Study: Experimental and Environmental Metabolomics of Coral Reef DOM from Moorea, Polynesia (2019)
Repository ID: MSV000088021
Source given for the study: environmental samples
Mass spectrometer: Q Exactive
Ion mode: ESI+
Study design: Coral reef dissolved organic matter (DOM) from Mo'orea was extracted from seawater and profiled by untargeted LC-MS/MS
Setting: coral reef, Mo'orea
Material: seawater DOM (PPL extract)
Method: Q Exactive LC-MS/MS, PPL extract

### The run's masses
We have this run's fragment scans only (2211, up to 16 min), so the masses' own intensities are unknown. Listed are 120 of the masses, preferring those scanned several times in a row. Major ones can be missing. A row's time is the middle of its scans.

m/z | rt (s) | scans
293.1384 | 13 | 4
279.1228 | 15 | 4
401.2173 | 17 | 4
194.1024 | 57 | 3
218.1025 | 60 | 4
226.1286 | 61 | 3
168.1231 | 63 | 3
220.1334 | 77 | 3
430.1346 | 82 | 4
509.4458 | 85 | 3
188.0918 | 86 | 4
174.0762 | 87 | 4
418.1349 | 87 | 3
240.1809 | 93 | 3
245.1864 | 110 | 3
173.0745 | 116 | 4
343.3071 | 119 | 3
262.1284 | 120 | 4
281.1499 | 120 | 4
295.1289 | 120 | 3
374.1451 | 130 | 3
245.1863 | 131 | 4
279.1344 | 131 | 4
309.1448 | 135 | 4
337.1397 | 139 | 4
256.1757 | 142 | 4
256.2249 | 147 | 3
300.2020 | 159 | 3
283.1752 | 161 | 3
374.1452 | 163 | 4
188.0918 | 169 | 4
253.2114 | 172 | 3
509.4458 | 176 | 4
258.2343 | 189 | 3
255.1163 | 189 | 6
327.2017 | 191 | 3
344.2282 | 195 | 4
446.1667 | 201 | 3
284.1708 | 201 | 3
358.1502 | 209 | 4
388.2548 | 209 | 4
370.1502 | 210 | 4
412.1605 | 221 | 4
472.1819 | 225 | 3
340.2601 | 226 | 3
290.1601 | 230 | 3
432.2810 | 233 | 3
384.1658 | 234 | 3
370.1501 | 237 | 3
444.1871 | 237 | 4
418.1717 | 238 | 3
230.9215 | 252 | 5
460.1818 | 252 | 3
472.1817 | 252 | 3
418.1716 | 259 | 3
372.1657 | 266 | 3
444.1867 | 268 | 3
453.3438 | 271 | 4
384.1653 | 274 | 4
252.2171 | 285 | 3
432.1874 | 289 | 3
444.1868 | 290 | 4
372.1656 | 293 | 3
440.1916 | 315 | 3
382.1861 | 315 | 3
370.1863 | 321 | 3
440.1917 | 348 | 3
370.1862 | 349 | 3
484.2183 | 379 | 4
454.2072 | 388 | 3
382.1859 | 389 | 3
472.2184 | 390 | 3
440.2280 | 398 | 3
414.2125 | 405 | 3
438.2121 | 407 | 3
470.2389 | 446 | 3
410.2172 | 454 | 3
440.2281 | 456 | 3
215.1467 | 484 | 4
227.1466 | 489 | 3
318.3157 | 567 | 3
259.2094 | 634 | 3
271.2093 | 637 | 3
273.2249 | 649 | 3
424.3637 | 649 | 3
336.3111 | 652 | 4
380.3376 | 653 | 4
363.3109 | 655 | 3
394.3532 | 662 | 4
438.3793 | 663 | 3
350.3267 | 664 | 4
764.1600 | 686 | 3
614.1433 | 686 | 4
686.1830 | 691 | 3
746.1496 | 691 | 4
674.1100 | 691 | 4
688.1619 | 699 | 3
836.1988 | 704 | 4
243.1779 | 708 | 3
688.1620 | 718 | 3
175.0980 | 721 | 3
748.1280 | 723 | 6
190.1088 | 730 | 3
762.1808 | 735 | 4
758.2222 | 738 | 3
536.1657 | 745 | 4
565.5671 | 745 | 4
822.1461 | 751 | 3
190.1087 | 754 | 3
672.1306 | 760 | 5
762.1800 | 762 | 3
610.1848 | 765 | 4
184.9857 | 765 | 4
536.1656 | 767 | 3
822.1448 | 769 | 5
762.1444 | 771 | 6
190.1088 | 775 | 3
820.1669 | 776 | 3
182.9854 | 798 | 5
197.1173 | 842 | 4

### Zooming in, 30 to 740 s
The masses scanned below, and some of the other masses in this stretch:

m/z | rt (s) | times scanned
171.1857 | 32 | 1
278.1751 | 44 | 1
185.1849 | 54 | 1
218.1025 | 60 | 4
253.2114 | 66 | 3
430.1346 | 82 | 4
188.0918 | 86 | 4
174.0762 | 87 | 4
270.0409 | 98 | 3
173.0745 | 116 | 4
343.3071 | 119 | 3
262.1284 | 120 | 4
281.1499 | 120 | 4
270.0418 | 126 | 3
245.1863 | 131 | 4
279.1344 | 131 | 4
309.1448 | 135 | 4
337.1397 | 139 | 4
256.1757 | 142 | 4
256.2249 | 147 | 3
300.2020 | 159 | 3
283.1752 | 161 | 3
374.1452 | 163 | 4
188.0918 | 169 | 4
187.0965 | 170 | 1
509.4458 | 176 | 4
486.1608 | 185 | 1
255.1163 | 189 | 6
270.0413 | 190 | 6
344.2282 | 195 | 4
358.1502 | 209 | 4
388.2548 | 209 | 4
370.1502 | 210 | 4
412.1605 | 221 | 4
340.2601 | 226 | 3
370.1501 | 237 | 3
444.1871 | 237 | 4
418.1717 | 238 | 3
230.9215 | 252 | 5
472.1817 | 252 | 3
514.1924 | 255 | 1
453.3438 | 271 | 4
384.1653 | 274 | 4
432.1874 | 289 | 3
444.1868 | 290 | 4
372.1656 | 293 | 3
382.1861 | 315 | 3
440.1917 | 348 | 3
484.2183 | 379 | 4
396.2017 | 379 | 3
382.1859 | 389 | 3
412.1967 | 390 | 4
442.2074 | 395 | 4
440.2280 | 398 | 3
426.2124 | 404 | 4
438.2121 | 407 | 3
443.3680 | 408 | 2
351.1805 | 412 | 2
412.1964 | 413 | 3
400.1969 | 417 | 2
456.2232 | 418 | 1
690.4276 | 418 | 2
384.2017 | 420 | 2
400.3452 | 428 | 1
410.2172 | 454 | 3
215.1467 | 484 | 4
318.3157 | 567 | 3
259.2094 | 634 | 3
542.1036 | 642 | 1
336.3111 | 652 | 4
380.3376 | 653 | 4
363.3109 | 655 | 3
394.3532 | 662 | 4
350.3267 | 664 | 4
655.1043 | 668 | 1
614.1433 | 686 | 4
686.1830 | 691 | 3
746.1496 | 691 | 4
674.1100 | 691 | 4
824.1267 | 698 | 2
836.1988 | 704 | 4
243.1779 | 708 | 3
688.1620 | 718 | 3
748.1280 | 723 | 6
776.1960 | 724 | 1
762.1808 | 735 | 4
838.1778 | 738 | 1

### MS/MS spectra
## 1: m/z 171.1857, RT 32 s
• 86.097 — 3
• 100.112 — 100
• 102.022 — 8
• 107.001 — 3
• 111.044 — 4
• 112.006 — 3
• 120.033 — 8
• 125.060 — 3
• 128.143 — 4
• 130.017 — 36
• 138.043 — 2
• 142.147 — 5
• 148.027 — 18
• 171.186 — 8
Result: Ion formula probably C10H23N2+.
Assigned peaks: 100.112 = C6H14N+; 171.186 = precursor

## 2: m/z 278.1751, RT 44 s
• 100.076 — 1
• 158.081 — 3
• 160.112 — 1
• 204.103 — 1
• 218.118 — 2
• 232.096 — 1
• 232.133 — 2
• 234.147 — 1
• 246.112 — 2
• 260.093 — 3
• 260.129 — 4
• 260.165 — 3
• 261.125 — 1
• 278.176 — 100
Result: Ion formula probably C16H24NO3+.
Assigned peaks: 100.076 = C5H10NO+; 158.081 = C7H12NO3+; 160.112 = C11H14N+; 204.103 = C12H14NO2+; 218.118 = C13H16NO2+; 232.133 = C14H18NO2+; 260.165 = C16H22NO2+; 278.176 = precursor

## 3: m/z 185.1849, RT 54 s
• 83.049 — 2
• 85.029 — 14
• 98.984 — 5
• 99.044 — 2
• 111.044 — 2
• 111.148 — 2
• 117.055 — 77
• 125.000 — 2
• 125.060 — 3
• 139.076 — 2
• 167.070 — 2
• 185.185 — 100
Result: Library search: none. No formula scored well.

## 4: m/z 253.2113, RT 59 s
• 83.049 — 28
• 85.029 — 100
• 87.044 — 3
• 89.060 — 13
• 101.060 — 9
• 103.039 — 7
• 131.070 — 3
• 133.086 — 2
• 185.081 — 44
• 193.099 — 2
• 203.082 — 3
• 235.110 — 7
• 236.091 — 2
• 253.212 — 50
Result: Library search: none. No formula scored well.

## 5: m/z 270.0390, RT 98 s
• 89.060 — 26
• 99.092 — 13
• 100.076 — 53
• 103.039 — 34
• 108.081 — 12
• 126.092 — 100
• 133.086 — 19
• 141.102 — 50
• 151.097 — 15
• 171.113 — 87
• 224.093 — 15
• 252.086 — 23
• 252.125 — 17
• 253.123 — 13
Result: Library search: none. No formula scored well. Small ions: 133.086 C6H13O3+, 103.039 C4H7O3+, 100.076 C5H10NO+, 89.060 C4H9O2+. Commonly read as 133.086 (polyethylene glycol unit), 89.060 (polyethylene glycol unit), though other structures fit.

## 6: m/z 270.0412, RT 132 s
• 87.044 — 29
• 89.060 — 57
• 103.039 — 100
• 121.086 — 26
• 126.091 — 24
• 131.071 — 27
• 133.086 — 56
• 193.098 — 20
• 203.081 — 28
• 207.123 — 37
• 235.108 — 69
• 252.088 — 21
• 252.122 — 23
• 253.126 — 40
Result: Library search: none. No formula scored well.

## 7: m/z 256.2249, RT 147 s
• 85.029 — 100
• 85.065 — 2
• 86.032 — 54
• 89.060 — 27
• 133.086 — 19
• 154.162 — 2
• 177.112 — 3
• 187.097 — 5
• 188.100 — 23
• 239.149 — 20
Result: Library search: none. No formula scored well.

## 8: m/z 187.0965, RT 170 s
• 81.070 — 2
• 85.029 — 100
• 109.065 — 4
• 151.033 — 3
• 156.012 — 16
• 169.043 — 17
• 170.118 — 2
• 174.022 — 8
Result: Ion formula probably C9H15O4+.
Chance of each structure for C9H14O4 [M+H]+: 4% 2-(5,8-dioxaspiro[3.5]nonan-6-yl)acetic acid, O=C(O)CC1COCC2(CCC2)O1; 3% Diethyl itaconate, C=C(CC(=O)OCC)C(=O)OCC; 3% (5-oxooxolan-3-yl) 3-methylbutanoate, CC(C)CC(=O)OC1COC(=O)C1; 90% something else
Assigned peaks: 85.029 = C4H5O2+

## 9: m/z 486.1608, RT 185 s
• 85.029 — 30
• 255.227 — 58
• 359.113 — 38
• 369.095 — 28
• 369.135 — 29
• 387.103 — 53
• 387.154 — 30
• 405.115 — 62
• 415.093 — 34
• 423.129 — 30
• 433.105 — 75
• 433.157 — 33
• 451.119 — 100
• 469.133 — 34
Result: Ion formula C21H28NO12+; adduct and structure open.
Assigned peaks: 85.029 = C4H5O2+; 359.113 = C19H19O7+; 387.154 = C17H25NO9+•; 423.129 = C20H23O10+; 433.157 = C18H27NO11+•; 469.133 = C21H25O12+

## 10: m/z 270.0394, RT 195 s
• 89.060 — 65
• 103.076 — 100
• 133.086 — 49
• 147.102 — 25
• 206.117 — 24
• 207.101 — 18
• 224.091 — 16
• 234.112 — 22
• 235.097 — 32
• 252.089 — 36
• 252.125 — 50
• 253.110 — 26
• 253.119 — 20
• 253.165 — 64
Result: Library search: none. No formula scored well. Small ions: 133.086 C6H13O3+, 103.076 C5H11O2+, 89.060 C4H9O2+. Commonly read as 133.086 (polyethylene glycol unit), 89.060 (polyethylene glycol unit), though other structures fit.

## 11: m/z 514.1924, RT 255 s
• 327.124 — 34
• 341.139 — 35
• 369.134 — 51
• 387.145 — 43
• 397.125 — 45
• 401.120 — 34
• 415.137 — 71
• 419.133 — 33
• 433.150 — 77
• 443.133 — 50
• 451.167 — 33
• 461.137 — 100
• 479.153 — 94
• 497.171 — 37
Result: Ion formula probably C23H32NO12+.
Assigned peaks: 341.139 = C20H21O5+; 369.134 = C21H21O6+; 387.145 = C21H23O7+; 419.133 = C21H23O9+; 433.150 = C22H25O9+; 443.133 = C23H23O9+; 451.167 = C18H29NO12+•

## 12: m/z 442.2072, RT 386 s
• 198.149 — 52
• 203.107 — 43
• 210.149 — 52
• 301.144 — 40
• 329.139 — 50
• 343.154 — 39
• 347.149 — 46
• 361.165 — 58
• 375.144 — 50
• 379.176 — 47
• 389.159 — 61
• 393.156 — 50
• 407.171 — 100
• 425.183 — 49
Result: Ion formula C21H32NO9+; adduct and structure open.
Assigned peaks: 198.149 = C11H20NO2+; 203.107 = C13H15O2+; 210.149 = C12H20NO2+; 301.144 = C18H21O4+; 329.139 = C19H21O5+; 343.154 = C20H23O5+; 347.149 = C19H23O6+; 361.165 = C20H25O6+; 375.144 = C20H23O7+; 379.176 = C20H27O7+; 389.159 = C21H25O7+; 393.156 = C20H25O8+; 407.171 = C21H27O8+

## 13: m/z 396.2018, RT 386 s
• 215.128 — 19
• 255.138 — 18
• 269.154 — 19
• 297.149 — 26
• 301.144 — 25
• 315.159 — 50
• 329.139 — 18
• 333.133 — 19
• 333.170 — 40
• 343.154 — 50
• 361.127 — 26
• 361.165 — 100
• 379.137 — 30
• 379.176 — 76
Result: Ion C20H30NO7+, likely [M+NH4]+ of C20H26O7; structure open.
Assigned peaks: 215.128 = C11H19O4+; 255.138 = C17H19O2+; 269.154 = C18H21O2+; 297.149 = C19H21O3+; 301.144 = C18H21O4+; 315.159 = C19H23O4+; 329.139 = C19H21O5+; 333.133 = C18H21O6+; 333.170 = C19H25O5+; 343.154 = C20H23O5+; 361.165 = C20H25O6+; 379.176 = C20H27O7+

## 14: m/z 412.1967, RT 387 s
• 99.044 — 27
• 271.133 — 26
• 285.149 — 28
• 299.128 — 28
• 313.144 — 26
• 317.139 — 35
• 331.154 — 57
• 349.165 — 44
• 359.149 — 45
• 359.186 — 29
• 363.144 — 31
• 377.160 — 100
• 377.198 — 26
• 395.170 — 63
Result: Ion C20H30NO8+, likely [M+NH4]+ of C20H26O8; structure open.
Assigned peaks: 99.044 = C5H7O2+; 271.133 = C17H19O3+; 285.149 = C18H21O3+; 299.128 = C18H19O4+; 313.144 = C19H21O4+; 317.139 = C18H21O5+; 331.154 = C19H23O5+; 349.165 = C19H25O6+; 359.149 = C20H23O6+; 363.144 = C19H23O7+; 377.160 = C20H25O7+; 395.170 = C20H27O8+

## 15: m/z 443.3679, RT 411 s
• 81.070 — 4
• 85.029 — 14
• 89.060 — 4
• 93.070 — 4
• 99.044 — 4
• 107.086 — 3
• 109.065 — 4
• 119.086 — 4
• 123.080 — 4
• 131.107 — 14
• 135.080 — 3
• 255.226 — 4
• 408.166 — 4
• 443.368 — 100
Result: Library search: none. No formula scored well. Small ions: 135.080 C9H11O+, 131.107 C7H15O2+, 123.080 C8H11O+, 119.086 C9H11+, 109.065 C7H9O+, 107.086 C8H11+, 99.044 C5H7O2+, 93.070 C7H9+, 89.060 C4H9O2+, 85.029 C4H5O2+, 81.070 C6H9+. Commonly read as 89.060 (polyethylene glycol unit), though other structures fit.

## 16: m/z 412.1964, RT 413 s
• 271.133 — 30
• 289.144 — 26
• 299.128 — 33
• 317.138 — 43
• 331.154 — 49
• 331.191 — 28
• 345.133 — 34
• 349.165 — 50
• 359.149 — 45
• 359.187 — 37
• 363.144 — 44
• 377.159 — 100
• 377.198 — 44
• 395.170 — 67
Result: Ion C20H30NO8+, likely [M+NH4]+ of C20H26O8; structure open.
Assigned peaks: 271.133 = C17H19O3+; 289.144 = C17H21O4+; 299.128 = C18H19O4+; 317.138 = C18H21O5+; 331.154 = C19H23O5+; 345.133 = C19H21O6+; 349.165 = C19H25O6+; 359.149 = C20H23O6+; 363.144 = C19H23O7+; 377.159 = C20H25O7+; 395.170 = C20H27O8+

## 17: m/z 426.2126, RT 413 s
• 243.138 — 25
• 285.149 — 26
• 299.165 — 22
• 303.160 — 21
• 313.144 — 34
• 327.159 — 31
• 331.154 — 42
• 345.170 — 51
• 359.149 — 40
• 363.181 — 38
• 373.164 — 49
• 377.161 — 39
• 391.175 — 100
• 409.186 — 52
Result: Ion C21H32NO8+, likely [M+NH4]+ of C21H28O8; structure open.
Assigned peaks: 243.138 = C16H19O2+; 285.149 = C18H21O3+; 299.165 = C19H23O3+; 303.160 = C18H23O4+; 313.144 = C19H21O4+; 327.159 = C20H23O4+; 331.154 = C19H23O5+; 345.170 = C20H25O5+; 359.149 = C20H23O6+; 363.181 = C20H27O6+; 373.164 = C21H25O6+; 377.161 = C20H25O7+; 391.175 = C21H27O7+; 409.186 = C21H29O8+

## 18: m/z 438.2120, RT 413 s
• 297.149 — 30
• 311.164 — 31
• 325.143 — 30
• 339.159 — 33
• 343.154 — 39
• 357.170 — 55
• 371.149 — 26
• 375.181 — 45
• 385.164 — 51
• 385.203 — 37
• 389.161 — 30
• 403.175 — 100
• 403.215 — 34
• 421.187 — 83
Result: Ion C22H32NO8+, likely [M+NH4]+ of C22H28O8; structure open.
Assigned peaks: 297.149 = C19H21O3+; 311.164 = C20H23O3+; 325.143 = C20H21O4+; 339.159 = C21H23O4+; 343.154 = C20H23O5+; 357.170 = C21H25O5+; 371.149 = C21H23O6+; 375.181 = C21H27O6+; 385.164 = C22H25O6+; 389.161 = C21H25O7+; 403.175 = C22H27O7+; 421.187 = C22H29O8+

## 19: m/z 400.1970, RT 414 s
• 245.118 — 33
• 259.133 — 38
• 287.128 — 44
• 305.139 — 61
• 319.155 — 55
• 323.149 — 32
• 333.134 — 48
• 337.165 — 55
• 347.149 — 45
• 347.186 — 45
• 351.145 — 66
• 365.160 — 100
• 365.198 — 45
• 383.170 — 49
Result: Ion C19H30NO8+, likely [M+NH4]+ of C19H26O8; structure open.
Assigned peaks: 259.133 = C16H19O3+; 287.128 = C17H19O4+; 305.139 = C17H21O5+; 319.155 = C18H23O5+; 323.149 = C17H23O6+; 333.134 = C18H21O6+; 337.165 = C18H25O6+; 347.149 = C19H23O6+; 351.145 = C18H23O7+; 365.160 = C19H25O7+; 383.170 = C19H27O8+

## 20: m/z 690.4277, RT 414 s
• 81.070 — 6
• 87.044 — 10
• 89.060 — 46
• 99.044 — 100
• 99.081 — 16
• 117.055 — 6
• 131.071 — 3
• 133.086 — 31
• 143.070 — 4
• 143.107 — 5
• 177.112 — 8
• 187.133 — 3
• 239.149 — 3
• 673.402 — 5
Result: Ion C31H64NO15+, likely [M+NH4]+ of C31H60O15; structure open. Likely class: Organooxygen compounds.
Chance of each structure for C31H60O15 [M+NH4]+: 19% C#CCOCCOCCOCCOCCOCCOCCOCCOCCOCCOCCOCCOCCOCCOCCO; 6% C=CC(=O)OCCOCCOCCOCCOCCOCCOCCOCCOCCOCCOCCOCCOCCOCC; 75% something else
Assigned peaks: 81.070 = C6H9+; 87.044 = C4H7O2+; 89.060 = C4H9O2+; 99.044 = C5H7O2+; 99.081 = C6H11O+; 117.055 = C5H9O3+; 133.086 = C6H13O3+; 143.107 = C8H15O2+; 177.112 = C8H17O4+; 673.402 = C31H61O15+

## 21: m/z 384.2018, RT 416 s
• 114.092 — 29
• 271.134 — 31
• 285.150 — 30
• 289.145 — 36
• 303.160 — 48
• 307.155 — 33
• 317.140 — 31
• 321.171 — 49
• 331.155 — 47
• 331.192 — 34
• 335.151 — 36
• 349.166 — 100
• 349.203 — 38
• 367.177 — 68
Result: Ion formula C19H30NO7+; adduct and structure open.
Assigned peaks: 271.134 = C17H19O3+; 285.150 = C18H21O3+; 289.145 = C17H21O4+; 303.160 = C18H23O4+; 307.155 = C17H23O5+; 317.140 = C18H21O5+; 321.171 = C18H25O5+; 331.155 = C19H23O5+; 335.151 = C18H23O6+; 349.166 = C19H25O6+; 367.177 = C19H27O7+

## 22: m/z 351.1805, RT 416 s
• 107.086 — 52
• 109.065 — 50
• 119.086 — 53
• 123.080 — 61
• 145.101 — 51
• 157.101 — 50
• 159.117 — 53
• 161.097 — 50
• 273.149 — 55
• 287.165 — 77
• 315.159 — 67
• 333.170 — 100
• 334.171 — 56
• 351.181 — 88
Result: Ion formula C19H27O6+; adduct and structure open.
Assigned peaks: 107.086 = C8H11+; 109.065 = C7H9O+; 119.086 = C9H11+; 123.080 = C8H11O+; 145.101 = C11H13+; 157.101 = C12H13+; 159.117 = C12H15+; 161.097 = C11H13O+; 273.149 = C17H21O3+; 287.165 = C18H23O3+; 315.159 = C19H23O4+; 333.170 = C19H25O5+; 351.181 = precursor

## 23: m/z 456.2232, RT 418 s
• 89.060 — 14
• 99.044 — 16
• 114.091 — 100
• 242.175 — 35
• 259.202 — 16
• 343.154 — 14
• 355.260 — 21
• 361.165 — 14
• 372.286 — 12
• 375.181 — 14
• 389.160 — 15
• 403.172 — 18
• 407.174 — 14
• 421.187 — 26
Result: Ion formula C22H34NO9+; adduct and structure open.
Assigned peaks: 89.060 = C4H9O2+; 99.044 = C5H7O2+; 242.175 = C13H24NO3+; 343.154 = C20H23O5+; 361.165 = C20H25O6+; 375.181 = C21H27O6+; 389.160 = C21H25O7+; 421.187 = C22H29O8+

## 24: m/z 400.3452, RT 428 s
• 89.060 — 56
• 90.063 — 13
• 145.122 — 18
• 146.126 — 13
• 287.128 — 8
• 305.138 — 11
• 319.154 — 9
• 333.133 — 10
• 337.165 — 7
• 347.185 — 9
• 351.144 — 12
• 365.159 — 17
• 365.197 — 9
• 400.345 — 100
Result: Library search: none. No formula scored well. Small ions: 145.122 C8H17O2+, 89.060 C4H9O2+. Commonly read as 89.060 (polyethylene glycol unit), though other structures fit.

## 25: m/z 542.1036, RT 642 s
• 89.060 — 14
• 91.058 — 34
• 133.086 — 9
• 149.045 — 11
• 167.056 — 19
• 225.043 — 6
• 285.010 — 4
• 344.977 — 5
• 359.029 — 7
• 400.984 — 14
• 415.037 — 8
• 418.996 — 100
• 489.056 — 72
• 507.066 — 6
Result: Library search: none. No formula scored well. Small ions: 133.086 C6H13O3+, 89.060 C4H9O2+.

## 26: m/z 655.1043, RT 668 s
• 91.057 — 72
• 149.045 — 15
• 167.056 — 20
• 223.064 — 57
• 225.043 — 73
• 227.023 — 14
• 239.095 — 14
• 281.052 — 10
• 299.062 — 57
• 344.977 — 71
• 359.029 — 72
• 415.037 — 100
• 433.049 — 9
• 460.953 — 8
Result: Likely siloxane background ion.

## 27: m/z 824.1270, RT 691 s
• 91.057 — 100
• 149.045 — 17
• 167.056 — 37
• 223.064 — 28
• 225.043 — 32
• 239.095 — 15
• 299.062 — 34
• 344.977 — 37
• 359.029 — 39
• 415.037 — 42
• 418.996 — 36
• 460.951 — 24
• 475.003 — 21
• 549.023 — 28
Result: Likely siloxane background ion.

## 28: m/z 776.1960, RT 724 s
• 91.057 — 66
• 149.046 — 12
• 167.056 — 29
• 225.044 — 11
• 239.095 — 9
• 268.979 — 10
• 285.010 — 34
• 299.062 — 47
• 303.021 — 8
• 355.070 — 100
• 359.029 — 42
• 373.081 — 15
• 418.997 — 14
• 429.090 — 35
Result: Likely siloxane background ion.

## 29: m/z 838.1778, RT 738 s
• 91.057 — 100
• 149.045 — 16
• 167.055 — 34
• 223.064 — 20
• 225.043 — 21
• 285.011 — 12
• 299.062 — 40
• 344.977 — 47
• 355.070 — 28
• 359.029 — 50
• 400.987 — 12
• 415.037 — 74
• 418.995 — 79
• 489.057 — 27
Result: Likely siloxane background ion.

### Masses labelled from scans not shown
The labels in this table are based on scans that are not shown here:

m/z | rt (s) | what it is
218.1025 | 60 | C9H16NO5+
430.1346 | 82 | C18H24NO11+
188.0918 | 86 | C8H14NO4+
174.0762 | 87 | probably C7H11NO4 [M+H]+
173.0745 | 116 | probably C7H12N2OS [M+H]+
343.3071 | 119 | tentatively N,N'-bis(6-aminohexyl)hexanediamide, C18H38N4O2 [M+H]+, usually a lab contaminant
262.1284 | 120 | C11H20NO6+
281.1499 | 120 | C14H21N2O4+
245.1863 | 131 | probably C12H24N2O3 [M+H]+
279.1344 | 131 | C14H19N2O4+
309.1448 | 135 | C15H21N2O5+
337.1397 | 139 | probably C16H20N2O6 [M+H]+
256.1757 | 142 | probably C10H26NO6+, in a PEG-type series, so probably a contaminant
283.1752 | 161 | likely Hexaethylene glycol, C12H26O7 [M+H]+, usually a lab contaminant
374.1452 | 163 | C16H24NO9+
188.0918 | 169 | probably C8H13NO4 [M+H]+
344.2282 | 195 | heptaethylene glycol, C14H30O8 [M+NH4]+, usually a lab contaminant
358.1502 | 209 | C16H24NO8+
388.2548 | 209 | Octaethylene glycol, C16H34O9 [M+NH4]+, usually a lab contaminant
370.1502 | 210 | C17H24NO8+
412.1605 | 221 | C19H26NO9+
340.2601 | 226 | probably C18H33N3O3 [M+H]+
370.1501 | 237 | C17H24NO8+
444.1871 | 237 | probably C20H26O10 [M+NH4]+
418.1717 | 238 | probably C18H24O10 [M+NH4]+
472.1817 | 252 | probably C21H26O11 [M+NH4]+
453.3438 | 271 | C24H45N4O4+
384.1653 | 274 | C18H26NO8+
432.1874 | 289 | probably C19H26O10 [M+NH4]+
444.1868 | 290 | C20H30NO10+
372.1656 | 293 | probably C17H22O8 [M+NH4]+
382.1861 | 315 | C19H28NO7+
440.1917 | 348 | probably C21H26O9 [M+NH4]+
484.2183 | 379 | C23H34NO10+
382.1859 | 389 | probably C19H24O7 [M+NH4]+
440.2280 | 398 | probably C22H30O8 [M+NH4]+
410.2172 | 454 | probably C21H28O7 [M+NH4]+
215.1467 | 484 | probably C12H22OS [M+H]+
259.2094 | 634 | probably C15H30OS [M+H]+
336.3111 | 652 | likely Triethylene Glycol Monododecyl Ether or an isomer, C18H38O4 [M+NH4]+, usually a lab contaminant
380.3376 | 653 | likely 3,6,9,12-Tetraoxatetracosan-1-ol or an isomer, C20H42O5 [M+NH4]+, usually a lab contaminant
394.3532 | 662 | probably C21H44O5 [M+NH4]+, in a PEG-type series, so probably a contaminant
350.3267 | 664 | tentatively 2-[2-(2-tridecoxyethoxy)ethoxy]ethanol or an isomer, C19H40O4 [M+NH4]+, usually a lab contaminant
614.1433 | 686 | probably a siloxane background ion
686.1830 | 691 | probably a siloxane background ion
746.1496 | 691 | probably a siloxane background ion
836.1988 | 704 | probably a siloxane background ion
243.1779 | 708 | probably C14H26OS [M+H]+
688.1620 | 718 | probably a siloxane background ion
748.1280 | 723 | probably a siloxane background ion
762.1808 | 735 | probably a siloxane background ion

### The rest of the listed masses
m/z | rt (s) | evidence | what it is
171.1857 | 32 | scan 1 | tentatively C10H23N2+
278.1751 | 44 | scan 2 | tentatively C16H24NO3+
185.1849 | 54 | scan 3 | unknown
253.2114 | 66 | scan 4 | unknown
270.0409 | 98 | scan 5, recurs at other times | unknown (perhaps background, or a peak's tail)
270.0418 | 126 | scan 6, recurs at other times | unknown (perhaps background, or a peak's tail)
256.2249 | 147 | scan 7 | unknown
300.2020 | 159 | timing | probably [M+NH4]+ of the molecule that gives 283.1752 (likely Hexaethylene glycol), usually a lab contaminant
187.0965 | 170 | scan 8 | tentatively C9H15O4+
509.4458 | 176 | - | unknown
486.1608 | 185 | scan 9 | C21H28NO12+
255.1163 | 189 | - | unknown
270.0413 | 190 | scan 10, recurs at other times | unknown (perhaps background, or a peak's tail)
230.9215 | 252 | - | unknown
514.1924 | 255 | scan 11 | tentatively C23H32NO12+
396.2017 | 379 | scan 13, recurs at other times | probably C20H26O7 [M+NH4]+ (perhaps background, or a peak's tail)
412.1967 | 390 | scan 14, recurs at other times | probably C20H26O8 [M+NH4]+ (perhaps background, or a peak's tail)
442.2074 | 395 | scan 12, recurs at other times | C21H32NO9+ (perhaps background, or a peak's tail)
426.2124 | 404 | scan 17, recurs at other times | probably C21H28O8 [M+NH4]+ (perhaps background, or a peak's tail)
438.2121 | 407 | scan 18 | probably C22H28O8 [M+NH4]+
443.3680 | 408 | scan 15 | unknown
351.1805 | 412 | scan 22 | C19H27O6+
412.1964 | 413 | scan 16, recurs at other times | probably C20H26O8 [M+NH4]+ (perhaps background, or a peak's tail)
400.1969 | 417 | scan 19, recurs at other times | probably C19H26O8 [M+NH4]+ (perhaps background, or a peak's tail)
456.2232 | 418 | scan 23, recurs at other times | C22H34NO9+ (perhaps background, or a peak's tail)
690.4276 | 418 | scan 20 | probably C31H60O15 [M+NH4]+, in a PEG-type series, so probably a contaminant
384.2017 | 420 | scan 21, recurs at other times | C19H30NO7+ (perhaps background, or a peak's tail)
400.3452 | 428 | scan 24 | unknown
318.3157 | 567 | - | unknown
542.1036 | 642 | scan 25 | unknown
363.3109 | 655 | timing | probably [M+H]+ of the molecule that gives 380.3376 (likely 3,6,9,12-Tetraoxatetracosan-1-ol or an isomer), usually a lab contaminant
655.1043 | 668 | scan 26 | probably a siloxane background ion
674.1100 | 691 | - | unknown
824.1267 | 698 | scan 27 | probably a siloxane background ion
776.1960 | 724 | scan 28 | probably a siloxane background ion
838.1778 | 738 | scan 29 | probably a siloxane background ion

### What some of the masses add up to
- At 161 s, 2 masses probably come from one molecule, likely Hexaethylene glycol (C12H26O7), usually a lab contaminant: 283.1752 [M+H]+ and 300.2020 [M+NH4]+.
- At 653 s, 2 masses probably come from one molecule, likely 3,6,9,12-Tetraoxatetracosan-1-ol or an isomer (C20H42O5), usually a lab contaminant: 380.3376 [M+NH4]+ and 363.3109 [M+H]+.